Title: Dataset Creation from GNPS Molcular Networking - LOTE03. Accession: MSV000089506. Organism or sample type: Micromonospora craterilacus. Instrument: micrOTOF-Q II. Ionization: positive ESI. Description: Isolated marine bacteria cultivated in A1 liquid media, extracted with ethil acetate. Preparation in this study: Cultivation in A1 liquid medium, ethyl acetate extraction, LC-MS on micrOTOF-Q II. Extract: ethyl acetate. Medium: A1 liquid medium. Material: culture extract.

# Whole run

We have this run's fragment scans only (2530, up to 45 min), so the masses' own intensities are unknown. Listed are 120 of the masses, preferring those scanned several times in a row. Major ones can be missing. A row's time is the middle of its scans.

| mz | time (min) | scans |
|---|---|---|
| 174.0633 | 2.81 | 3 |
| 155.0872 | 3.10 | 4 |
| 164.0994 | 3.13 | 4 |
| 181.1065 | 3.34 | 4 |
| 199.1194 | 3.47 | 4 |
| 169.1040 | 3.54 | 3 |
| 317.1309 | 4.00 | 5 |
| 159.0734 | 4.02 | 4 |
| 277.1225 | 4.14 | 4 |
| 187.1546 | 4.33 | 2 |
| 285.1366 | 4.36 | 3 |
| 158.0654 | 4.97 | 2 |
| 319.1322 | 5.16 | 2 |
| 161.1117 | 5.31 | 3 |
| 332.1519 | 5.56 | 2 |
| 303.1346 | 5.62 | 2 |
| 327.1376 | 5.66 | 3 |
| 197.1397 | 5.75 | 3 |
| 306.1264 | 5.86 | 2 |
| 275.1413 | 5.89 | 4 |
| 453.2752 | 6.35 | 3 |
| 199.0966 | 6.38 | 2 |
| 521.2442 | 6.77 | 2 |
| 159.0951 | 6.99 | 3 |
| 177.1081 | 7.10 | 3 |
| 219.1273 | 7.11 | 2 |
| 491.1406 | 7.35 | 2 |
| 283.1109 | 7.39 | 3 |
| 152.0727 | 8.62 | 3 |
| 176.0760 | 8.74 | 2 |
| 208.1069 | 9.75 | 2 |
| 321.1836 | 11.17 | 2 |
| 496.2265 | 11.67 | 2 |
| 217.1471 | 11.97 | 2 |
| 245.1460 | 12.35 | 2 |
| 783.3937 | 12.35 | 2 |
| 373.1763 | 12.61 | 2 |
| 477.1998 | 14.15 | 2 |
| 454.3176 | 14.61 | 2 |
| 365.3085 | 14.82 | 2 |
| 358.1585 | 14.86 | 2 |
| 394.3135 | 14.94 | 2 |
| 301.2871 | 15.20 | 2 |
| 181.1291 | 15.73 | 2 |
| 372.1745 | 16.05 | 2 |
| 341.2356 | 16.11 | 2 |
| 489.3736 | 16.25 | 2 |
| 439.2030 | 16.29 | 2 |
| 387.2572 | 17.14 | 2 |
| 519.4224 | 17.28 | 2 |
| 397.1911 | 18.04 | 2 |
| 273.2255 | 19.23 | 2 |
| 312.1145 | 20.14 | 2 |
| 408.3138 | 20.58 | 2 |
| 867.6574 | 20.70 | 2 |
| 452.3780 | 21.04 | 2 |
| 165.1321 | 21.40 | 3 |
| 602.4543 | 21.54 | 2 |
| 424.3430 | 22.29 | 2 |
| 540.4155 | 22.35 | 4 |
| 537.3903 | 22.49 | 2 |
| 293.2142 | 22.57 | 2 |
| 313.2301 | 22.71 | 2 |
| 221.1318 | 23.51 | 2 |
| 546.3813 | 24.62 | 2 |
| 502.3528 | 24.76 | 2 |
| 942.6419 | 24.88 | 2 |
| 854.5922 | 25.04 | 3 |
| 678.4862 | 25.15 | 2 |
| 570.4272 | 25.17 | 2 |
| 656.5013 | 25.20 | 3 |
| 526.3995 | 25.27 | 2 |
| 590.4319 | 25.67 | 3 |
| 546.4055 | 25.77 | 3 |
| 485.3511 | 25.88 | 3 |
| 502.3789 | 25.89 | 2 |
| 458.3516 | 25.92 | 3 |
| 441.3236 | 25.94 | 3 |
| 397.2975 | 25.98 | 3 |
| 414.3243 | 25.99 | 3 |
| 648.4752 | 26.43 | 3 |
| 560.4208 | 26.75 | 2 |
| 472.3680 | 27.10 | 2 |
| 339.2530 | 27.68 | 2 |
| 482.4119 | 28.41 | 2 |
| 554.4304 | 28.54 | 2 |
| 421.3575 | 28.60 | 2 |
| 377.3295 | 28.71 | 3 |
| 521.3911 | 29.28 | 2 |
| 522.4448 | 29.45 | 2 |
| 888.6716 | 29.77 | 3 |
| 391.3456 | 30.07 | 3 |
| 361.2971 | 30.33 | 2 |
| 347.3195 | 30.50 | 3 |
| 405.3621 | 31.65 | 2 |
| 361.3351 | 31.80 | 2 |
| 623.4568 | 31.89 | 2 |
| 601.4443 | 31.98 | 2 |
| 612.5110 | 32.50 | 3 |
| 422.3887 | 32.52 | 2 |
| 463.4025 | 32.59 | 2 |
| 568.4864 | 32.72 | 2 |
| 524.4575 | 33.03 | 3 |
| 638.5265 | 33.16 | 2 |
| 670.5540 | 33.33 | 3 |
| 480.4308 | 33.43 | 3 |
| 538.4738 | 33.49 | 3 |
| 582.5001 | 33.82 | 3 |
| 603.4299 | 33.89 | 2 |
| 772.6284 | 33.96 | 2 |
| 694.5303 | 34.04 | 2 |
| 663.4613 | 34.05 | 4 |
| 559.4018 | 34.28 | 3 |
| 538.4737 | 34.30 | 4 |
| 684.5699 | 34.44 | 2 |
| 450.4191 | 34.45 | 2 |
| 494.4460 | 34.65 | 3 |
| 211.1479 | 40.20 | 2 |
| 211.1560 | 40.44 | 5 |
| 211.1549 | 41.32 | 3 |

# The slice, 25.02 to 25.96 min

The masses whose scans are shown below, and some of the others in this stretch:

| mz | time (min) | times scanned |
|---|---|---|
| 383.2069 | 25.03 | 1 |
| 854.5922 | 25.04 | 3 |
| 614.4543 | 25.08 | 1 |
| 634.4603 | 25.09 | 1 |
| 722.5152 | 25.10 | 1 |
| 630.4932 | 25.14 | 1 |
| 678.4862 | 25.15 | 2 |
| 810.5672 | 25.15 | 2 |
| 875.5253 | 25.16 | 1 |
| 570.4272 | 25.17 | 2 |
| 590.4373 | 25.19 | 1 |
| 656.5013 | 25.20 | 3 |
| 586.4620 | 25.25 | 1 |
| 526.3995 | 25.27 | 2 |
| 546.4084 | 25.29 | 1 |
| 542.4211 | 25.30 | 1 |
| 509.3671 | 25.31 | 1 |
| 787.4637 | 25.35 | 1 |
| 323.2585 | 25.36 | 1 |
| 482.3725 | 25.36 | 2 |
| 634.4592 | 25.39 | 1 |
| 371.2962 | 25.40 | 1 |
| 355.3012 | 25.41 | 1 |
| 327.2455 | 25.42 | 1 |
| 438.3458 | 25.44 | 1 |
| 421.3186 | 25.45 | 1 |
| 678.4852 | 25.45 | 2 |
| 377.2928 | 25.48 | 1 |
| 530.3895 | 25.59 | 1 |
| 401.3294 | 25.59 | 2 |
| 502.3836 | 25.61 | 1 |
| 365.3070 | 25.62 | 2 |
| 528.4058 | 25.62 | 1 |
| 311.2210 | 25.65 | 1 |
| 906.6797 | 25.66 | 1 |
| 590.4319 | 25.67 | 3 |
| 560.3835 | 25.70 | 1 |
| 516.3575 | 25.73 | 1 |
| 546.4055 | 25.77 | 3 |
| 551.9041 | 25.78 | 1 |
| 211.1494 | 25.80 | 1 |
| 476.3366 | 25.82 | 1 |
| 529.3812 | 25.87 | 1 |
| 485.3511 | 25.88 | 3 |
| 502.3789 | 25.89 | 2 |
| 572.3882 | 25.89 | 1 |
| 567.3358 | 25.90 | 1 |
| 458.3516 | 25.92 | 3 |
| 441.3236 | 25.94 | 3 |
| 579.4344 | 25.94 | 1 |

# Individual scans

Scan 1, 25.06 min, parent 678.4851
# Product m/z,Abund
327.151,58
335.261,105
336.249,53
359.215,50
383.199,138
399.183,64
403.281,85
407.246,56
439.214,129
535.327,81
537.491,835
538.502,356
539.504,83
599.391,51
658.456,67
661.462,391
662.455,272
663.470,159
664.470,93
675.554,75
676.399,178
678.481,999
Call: Tentative composition C35H68NO11+. A better scan would help confirm this. Confidence 0.53.
Assigned peaks: 678.481 precursor; 664.470 C34H66NO11+ loss of CH2; 662.455 C34H64NO11+ loss of CH4; 537.491 C34H65O4+ loss of CH3NO7; 439.214 C19H35O11+; 399.183 C16H31O11+

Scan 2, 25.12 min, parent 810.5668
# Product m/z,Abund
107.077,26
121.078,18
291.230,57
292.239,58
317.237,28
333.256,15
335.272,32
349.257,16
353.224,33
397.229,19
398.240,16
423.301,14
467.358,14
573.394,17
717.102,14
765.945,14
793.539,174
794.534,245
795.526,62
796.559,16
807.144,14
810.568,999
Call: Tentative composition C41H80NO14+. A better scan would help confirm this. Confidence 0.79.
Assigned peaks: 794.534 C40H76NO14+ loss of CH4; 793.539 C41H77O14+ loss of NH3; 573.394 C31H57O9+; 467.358 C24H51O8+; 423.301 C32H39+; 398.240 C17H36NO9+; 353.224 C27H29+; 349.257 C18H37O6+; 335.272 C25H35+; 333.256 C25H33+; 291.230 C19H31O2+

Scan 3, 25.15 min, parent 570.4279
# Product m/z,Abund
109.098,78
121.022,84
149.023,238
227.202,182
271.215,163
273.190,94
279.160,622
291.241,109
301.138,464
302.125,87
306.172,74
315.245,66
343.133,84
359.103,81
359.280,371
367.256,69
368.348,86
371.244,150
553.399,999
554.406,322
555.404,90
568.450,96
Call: Losses from the precursor: NH3 to 553.399.

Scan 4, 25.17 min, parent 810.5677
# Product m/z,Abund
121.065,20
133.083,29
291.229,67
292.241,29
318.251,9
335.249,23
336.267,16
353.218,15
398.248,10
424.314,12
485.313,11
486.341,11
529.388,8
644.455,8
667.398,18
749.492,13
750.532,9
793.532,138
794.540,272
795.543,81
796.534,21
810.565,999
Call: Tentatively CCCCCCCCCc1ccc(OCCOCCOCCOCCOCCOCCOCCOCCOCCOCCOCCOCCOCCO)cc1 or a related isomer (C41H76O14, [M+NH4]+). Confidence 0.52.
Assigned peaks: 810.565 precursor; 796.534 C40H78NO14+ loss of CH2; 793.532 C41H77O14+ loss of NH3; 667.398 C32H59O14+ loss of C9H21N; 353.218 C16H33O8+; 336.267 C24H34N+; 291.229 C19H31O2+; 121.065 C8H9O+
Structure candidates for C41H76O14 [M+NH4]+, most likely first: CCCCCCCCCc1ccc(OCCOCCOCCOCCOCCOCCOCCOCCOCCOCCOCCOCCOCCO)cc1 (42%); CCC(C)CCC(CC)c1ccc(OCCOCCOCCOCCOCCOCCOCCOCCOCCOCCOCCOCCOCCO)cc1 (4%); none of these (54%)

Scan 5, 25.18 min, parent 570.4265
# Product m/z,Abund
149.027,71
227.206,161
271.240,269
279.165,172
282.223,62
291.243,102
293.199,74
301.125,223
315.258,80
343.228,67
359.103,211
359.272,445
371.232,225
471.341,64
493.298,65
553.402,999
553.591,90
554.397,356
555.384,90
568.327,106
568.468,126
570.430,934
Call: Losses from the precursor: NH3 to 553.402. Candidate ion formulas, none certain: C34H56N3O4+, score 0.28.

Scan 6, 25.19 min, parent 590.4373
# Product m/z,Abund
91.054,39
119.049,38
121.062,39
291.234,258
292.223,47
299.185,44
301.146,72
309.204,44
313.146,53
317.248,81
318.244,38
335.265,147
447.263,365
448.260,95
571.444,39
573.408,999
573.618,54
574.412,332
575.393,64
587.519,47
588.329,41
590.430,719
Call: Losses from the precursor: NH3 to 573.408. Candidate ion formulas, none certain: C30H60N3O8+, score 0.38; C37H56N3O3+, score 0.18.

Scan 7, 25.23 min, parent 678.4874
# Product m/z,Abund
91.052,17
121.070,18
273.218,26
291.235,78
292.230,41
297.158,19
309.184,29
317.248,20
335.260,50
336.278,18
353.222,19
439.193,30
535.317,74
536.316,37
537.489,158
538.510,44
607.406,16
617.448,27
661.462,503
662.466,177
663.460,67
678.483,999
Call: Tentative composition C35H68NO11+. A better scan would help confirm this. Confidence 0.61.
Assigned peaks: 678.483 precursor; 537.489 C34H65O4+ loss of CH3NO7; 535.317 C26H47O11+ loss of C9H21N; 335.260 C21H35O3+; 309.184 C21H25O2+; 292.230 C18H30NO2+; 291.235 C19H31O2+
Structure candidates for C35H64O11 [M+NH4]+, most likely first: CCCCCCCCCc1ccc(OCCOCCOCCOCCOCCOCCOCCOCCOCCOCCO)cc1 (27%); none of these (73%)

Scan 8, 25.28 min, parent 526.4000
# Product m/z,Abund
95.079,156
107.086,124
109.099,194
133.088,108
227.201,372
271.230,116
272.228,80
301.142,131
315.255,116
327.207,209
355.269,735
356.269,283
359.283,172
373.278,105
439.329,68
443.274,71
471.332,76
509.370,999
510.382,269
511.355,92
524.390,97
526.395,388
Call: Losses from the precursor: NH3 to 509.370. Low-mass fragments fit 107.086 C8H11+. Candidate ion formulas, none certain: C30H53N3NaO3+, score 0.25.

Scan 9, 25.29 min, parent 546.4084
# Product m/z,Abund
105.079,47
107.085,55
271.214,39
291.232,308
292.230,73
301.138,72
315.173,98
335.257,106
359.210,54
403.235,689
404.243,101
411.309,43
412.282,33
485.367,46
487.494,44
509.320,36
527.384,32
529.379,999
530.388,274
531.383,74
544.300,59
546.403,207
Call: Tentative composition C29H56NO8+. A better scan would help confirm this. Confidence 0.75.
Assigned peaks: 546.403 precursor; 529.379 C29H53O8+ loss of NH3; 411.309 C24H43O5+ loss of C5H13NO3; 403.235 C20H35O8+ loss of C9H21N; 359.210 C18H31O7+ loss of C11H25NO; 292.230 C18H30NO2+; 291.232 C19H31O2+; 107.085 C8H11+

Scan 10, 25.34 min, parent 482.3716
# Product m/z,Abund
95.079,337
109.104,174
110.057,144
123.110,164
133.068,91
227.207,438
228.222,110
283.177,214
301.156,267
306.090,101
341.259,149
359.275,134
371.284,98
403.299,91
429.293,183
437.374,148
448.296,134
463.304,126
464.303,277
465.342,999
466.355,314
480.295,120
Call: Losses from the precursor: NH3 to 465.342.

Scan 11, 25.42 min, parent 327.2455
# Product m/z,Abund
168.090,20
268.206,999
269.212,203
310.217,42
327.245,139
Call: Composition C21H31N2O+; not identified further. Confidence 0.99.
Assigned peaks: 327.245 precursor; 310.217 C21H28NO+ loss of NH3; 268.206 C19H26N+ loss of C2H5NO

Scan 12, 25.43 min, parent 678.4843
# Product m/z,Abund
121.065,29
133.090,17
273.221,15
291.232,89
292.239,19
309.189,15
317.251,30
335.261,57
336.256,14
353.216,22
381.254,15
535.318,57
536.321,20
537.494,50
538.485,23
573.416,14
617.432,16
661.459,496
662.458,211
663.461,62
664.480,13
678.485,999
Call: C35H68NO11+; most likely C35H64O11 as [M+NH4]+. No structure assigned. Confidence 0.92.
Assigned peaks: 678.485 precursor; 661.459 C35H65O11+ loss of NH3; 538.485 C33H64NO4+ loss of C2H4O7; 537.494 C34H65O4+ loss of CH3NO7; 535.318 C26H47O11+ loss of C9H21N; 317.251 C21H33O2+; 291.232 C19H31O2+; 121.065 C8H9O+
Structure candidates for C35H64O11 [M+NH4]+, most likely first: CCCCCCCCCc1ccc(OCCOCCOCCOCCOCCOCCOCCOCCOCCOCCO)cc1 (49%); CC(C)CCCCCCc1ccc(OCCOCCOCCOCCOCCOCCOCCOCCOCCOCCO)cc1 (4%); CCCCCCCCCc1ccccc1OCCOCCOCCOCCOCCOCCOCCOCCOCCOCCO (4%); CC(C)C(C)CC(C)(C)c1ccc(OCCOCCOCCOCCOCCOCCOCCOCCOCCOCCO)cc1 (4%); CCCCCCC(C)(C)c1ccc(OCCOCCOCCOCCOCCOCCOCCOCCOCCOCCO)cc1 (4%); none of these (35%)

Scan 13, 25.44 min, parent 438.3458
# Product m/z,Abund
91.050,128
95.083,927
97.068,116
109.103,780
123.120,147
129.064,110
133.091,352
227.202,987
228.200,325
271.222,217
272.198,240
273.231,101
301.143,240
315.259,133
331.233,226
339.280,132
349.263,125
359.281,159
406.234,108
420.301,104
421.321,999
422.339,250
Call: Losses from the precursor: NH3 to 421.321. Low-mass fragments fit 109.103 C8H13+. Candidate ion formulas, none certain: C26H45N3NaO+, score 0.10.

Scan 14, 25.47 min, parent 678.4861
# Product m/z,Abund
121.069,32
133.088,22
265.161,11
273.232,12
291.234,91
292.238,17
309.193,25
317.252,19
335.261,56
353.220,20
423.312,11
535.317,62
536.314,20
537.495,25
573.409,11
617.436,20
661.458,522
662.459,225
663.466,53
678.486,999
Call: C35H68NO11+; most likely C35H64O11 as [M+NH4]+. No structure assigned. Confidence 0.93.
Assigned peaks: 678.486 precursor; 661.458 C35H65O11+ loss of NH3; 537.495 C34H65O4+ loss of CH3NO7; 535.317 C26H47O11+ loss of C9H21N; 309.193 C14H29O7+; 291.234 C19H31O2+
Structure candidates for C35H64O11 [M+NH4]+, most likely first: CCCCCCCCCc1ccc(OCCOCCOCCOCCOCCOCCOCCOCCOCCOCCO)cc1 (49%); CC(C)CCCCCCc1ccc(OCCOCCOCCOCCOCCOCCOCCOCCOCCOCCO)cc1 (4%); CCCCCCCCCc1ccccc1OCCOCCOCCOCCOCCOCCOCCOCCOCCOCCO (4%); CC(C)C(C)CC(C)(C)c1ccc(OCCOCCOCCOCCOCCOCCOCCOCCOCCOCCO)cc1 (4%); CCCCCCC(C)(C)c1ccc(OCCOCCOCCOCCOCCOCCOCCOCCOCCOCCO)cc1 (4%); none of these (35%)

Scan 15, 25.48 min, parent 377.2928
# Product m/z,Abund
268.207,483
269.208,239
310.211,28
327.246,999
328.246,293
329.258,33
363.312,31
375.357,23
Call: Candidate ion formulas, none certain: C21H37N4O2+, score 0.11.

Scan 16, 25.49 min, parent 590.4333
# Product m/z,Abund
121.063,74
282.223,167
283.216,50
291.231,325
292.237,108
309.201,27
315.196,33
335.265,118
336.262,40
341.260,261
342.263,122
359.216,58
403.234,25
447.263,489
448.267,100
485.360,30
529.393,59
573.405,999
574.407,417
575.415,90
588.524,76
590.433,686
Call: Tentative composition C31H60NO9+. Confidence 0.57.
Assigned peaks: 590.433 precursor; 573.405 C31H57O9+ loss of NH3; 447.263 C22H39O9+ loss of C9H21N; 291.231 C19H31O2+; 282.223 C20H28N+

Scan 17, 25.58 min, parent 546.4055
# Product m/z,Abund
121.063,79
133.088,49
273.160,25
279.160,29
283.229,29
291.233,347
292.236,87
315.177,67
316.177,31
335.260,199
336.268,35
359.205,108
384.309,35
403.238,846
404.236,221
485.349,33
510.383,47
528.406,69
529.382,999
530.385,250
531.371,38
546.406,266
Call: C29H56NO8+; most likely C29H52O8 as [M+NH4]+. No structure assigned. Confidence 0.88.
Assigned peaks: 546.406 precursor; 510.383 C29H52NO6+ loss of 2 H2O; 403.238 C20H35O8+ loss of C9H21N; 359.205 C18H31O7+ loss of C11H25NO; 315.177 C16H27O6+; 291.233 C19H31O2+
Structure candidates for C29H52O8 [M+NH4]+, most likely first: CCCCCCC(C)(C)c1ccc(OCCOCCOCCOCCOCCOCCOCCO)cc1 (8%); CCCCCCCCCc1ccc(OCCOCCOCCOCCOCCOCCOCCO)cc1 (5%); none of these (87%)

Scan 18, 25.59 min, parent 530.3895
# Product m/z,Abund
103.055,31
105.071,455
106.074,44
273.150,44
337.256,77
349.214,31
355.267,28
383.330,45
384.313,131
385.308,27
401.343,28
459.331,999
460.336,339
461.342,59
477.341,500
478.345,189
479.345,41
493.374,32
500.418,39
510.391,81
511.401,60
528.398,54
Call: C32H52NO5+; most likely C32H48O5 as [M+NH4]+. No structure assigned. Confidence 0.96. Class: Steroids and steroid derivatives.
Assigned peaks: 477.341 C32H45O3+ loss of 2 H2O + NH3; 459.331 C32H43O2+; 384.313 C22H42NO4+ loss of C10H10O; 383.330 C27H43O+ loss of C5H9NO4; 337.256 C24H33O+ loss of C8H19NO4; 273.150 C17H21O3+; 105.071 C8H9+
Structure candidates for C32H48O5 [M+NH4]+, most likely first: Cc1ccc(COC(=O)CCC(C)C2CCC3C4C(O)CC5CC(O)CCC5(C)C4CC(O)C23C)cc1 (16%); CC(CCC(=O)OCCc1ccccc1)C1CCC2C3C(O)CC4CC(O)CCC4(C)C3CC(O)C12C (in silico) (11%); none of these (73%)

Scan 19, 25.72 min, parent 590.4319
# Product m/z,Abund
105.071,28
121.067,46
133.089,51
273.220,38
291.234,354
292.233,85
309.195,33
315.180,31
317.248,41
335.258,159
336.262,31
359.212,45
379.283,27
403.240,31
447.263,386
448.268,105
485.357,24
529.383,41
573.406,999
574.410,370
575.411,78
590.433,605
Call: Tentative composition C31H60NO9+. Confidence 0.57.
Assigned peaks: 590.433 precursor; 573.406 C31H57O9+ loss of NH3; 447.263 C22H39O9+ loss of C9H21N; 317.248 C21H33O2+; 291.234 C19H31O2+; 121.067 C8H9O+
Structure candidates for C31H56O9 [M+NH4]+, most likely first: CCCCCCCCCc1ccc(OCCOCCOCCOCCOCCOCCOCCOCCO)cc1 (13%); CCCCCCC(C)(C)c1ccc(OCCOCCOCCOCCOCCOCCOCCOCCO)cc1 (7%); none of these (80%)

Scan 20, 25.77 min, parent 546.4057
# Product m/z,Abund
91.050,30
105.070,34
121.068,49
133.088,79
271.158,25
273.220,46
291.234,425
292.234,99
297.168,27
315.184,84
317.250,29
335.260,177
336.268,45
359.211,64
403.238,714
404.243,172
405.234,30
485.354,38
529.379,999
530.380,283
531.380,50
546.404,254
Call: C29H56NO8+; most likely C29H52O8 as [M+NH4]+. No structure assigned. Confidence 0.89. Class: Benzene and substituted derivatives.
Assigned peaks: 546.404 precursor; 529.379 C29H53O8+ loss of NH3; 359.211 C18H31O7+ loss of C11H25NO; 315.184 C16H27O6+; 291.234 C19H31O2+; 273.220 C19H29O+
Structure candidates for C29H52O8 [M+NH4]+, most likely first: CCCCCCC(C)(C)c1ccc(OCCOCCOCCOCCOCCOCCOCCO)cc1 (8%); CCCCCCCCCc1ccc(OCCOCCOCCOCCOCCOCCOCCO)cc1 (5%); none of these (87%)

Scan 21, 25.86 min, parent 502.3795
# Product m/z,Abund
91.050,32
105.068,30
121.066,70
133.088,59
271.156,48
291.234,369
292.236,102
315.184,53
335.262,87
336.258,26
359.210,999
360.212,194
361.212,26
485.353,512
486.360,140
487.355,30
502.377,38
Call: C27H52NO7+; most likely C27H48O7 as [M+NH4]+. No structure assigned. Confidence 0.95.
Assigned peaks: 502.377 precursor; 485.353 C27H49O7+ loss of NH3; 359.210 C18H31O7+ loss of C9H21N; 315.184 C16H27O6+ loss of C11H25NO; 271.156 C14H23O5+; 121.066 C8H9O+
Structure candidates for C27H48O7 [M+NH4]+, most likely first: CCCCCCC(C)(C)c1ccc(OCCOCCOCCOCCOCCOCCO)cc1 (16%); CCCCCCCCCc1ccc(OCCOCCOCCOCCOCCOCCO)cc1 (4%); none of these (80%)

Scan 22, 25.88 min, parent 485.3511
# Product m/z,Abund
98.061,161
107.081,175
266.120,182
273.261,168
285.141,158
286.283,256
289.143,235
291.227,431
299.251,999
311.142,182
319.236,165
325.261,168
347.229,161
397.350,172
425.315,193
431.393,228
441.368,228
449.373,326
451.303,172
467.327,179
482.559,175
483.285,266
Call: Comes out with scan 21, and the two masses fit one molecule, C27H48O7, as [M+NH4]+ there and [M+H]+ here. That would make the ion C27H49O7+.

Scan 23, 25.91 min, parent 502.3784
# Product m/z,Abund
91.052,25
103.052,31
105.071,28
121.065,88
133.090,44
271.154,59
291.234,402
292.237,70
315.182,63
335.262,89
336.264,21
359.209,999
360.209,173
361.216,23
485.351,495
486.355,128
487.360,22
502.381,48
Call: C27H52NO7+; most likely C27H48O7 as [M+NH4]+. No structure assigned. Confidence 0.95.
Assigned peaks: 485.351 C27H49O7+ loss of NH3; 359.209 C18H31O7+ loss of C9H21N; 315.182 C16H27O6+ loss of C11H25NO; 271.154 C14H23O5+; 121.065 C8H9O+
Structure candidates for C27H48O7 [M+NH4]+, most likely first: CCCCCCC(C)(C)c1ccc(OCCOCCOCCOCCOCCOCCO)cc1 (16%); CCCCCCCCCc1ccc(OCCOCCOCCOCCOCCOCCO)cc1 (4%); none of these (80%)

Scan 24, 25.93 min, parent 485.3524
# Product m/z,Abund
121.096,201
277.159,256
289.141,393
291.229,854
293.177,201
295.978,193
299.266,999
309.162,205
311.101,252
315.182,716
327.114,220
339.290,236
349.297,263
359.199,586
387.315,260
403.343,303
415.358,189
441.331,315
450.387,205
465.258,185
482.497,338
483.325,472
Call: Appears at about the same time as scan 21, and together they fit one molecule, C27H48O7, as [M+NH4]+ there and [M+H]+ here. That would make the ion C27H49O7+.

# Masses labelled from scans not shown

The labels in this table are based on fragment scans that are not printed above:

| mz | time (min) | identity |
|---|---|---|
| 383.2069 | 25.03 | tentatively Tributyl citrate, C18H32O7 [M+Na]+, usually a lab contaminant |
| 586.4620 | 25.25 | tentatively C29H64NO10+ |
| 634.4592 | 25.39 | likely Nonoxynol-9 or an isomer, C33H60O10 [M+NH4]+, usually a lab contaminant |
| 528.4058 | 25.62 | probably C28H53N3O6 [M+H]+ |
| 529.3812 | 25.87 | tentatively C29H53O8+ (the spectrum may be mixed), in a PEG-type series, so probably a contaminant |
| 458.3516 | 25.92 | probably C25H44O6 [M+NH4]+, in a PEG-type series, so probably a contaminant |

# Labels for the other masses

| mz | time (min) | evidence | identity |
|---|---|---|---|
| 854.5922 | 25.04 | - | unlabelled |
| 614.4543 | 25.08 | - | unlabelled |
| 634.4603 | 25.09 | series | likely an ethoxylated polymer, one of a series with steps of C2H4O |
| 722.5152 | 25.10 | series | likely an ethoxylated polymer, one of a series with steps of C2H4O |
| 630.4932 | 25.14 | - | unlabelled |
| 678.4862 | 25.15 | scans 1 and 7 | tentatively C35H68NO11+, in a PEG-type series, so probably a contaminant |
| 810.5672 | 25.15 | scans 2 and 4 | tentatively CCCCCCCCCc1ccc(OCCOCCOCCOCCOCCOCCOCCOCCOCCOCCOCCOCCOCCO)cc1 or an isomer, C41H76O14 [M+NH4]+, usually a lab contaminant |
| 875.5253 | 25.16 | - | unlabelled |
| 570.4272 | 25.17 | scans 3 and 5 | unlabelled |
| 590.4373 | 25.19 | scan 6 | unlabelled |
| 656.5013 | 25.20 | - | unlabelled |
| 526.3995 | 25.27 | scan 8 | unlabelled |
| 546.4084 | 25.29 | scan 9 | tentatively C29H56NO8+ |
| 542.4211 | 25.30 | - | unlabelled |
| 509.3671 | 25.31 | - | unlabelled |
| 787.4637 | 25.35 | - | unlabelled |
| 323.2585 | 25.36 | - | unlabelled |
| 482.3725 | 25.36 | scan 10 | unlabelled |
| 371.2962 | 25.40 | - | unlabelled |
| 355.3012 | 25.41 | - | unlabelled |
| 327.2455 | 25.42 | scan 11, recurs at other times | C21H31N2O+ (perhaps background, or a peak's tail) |
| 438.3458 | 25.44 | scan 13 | unlabelled |
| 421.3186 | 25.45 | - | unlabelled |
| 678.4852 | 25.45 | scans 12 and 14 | probably C35H64O11 [M+NH4]+, in a PEG-type series, so probably a contaminant |
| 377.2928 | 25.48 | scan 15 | unlabelled |
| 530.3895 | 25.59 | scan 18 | probably C32H48O5 [M+NH4]+ |
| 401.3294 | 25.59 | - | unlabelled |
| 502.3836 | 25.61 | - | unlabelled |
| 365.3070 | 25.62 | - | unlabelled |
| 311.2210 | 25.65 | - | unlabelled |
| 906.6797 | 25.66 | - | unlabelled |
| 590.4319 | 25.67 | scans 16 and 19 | tentatively C31H60NO9+, in a PEG-type series, so probably a contaminant |
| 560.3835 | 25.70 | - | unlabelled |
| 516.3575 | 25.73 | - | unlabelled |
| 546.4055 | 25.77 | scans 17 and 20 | probably C29H52O8 [M+NH4]+, in a PEG-type series, so probably a contaminant |
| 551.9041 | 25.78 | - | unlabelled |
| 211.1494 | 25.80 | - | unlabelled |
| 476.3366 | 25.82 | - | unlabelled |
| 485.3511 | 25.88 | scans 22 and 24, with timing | probably [M+H]+ of the molecule that gives 502.3789 (C27H48O7), in a PEG-type series, so probably a contaminant |
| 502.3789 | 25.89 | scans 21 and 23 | probably C27H48O7 [M+NH4]+, in a PEG-type series, so probably a contaminant |
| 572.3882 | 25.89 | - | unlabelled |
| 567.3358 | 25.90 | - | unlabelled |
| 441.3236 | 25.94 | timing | probably [M+H]+ of the molecule that gives 458.3516 (C25H44O6), in a PEG-type series, so probably a contaminant |
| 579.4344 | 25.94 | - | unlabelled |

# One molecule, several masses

- At 25.89 min, 2 masses probably come from one molecule, C27H48O7, in a PEG-type series, so probably a contaminant: 502.3789 [M+NH4]+ and 485.3511 [M+H]+.
- At 25.92 min, 2 masses probably come from one molecule, C25H44O6, in a PEG-type series, so probably a contaminant: 458.3516 [M+NH4]+ and 441.3236 [M+H]+.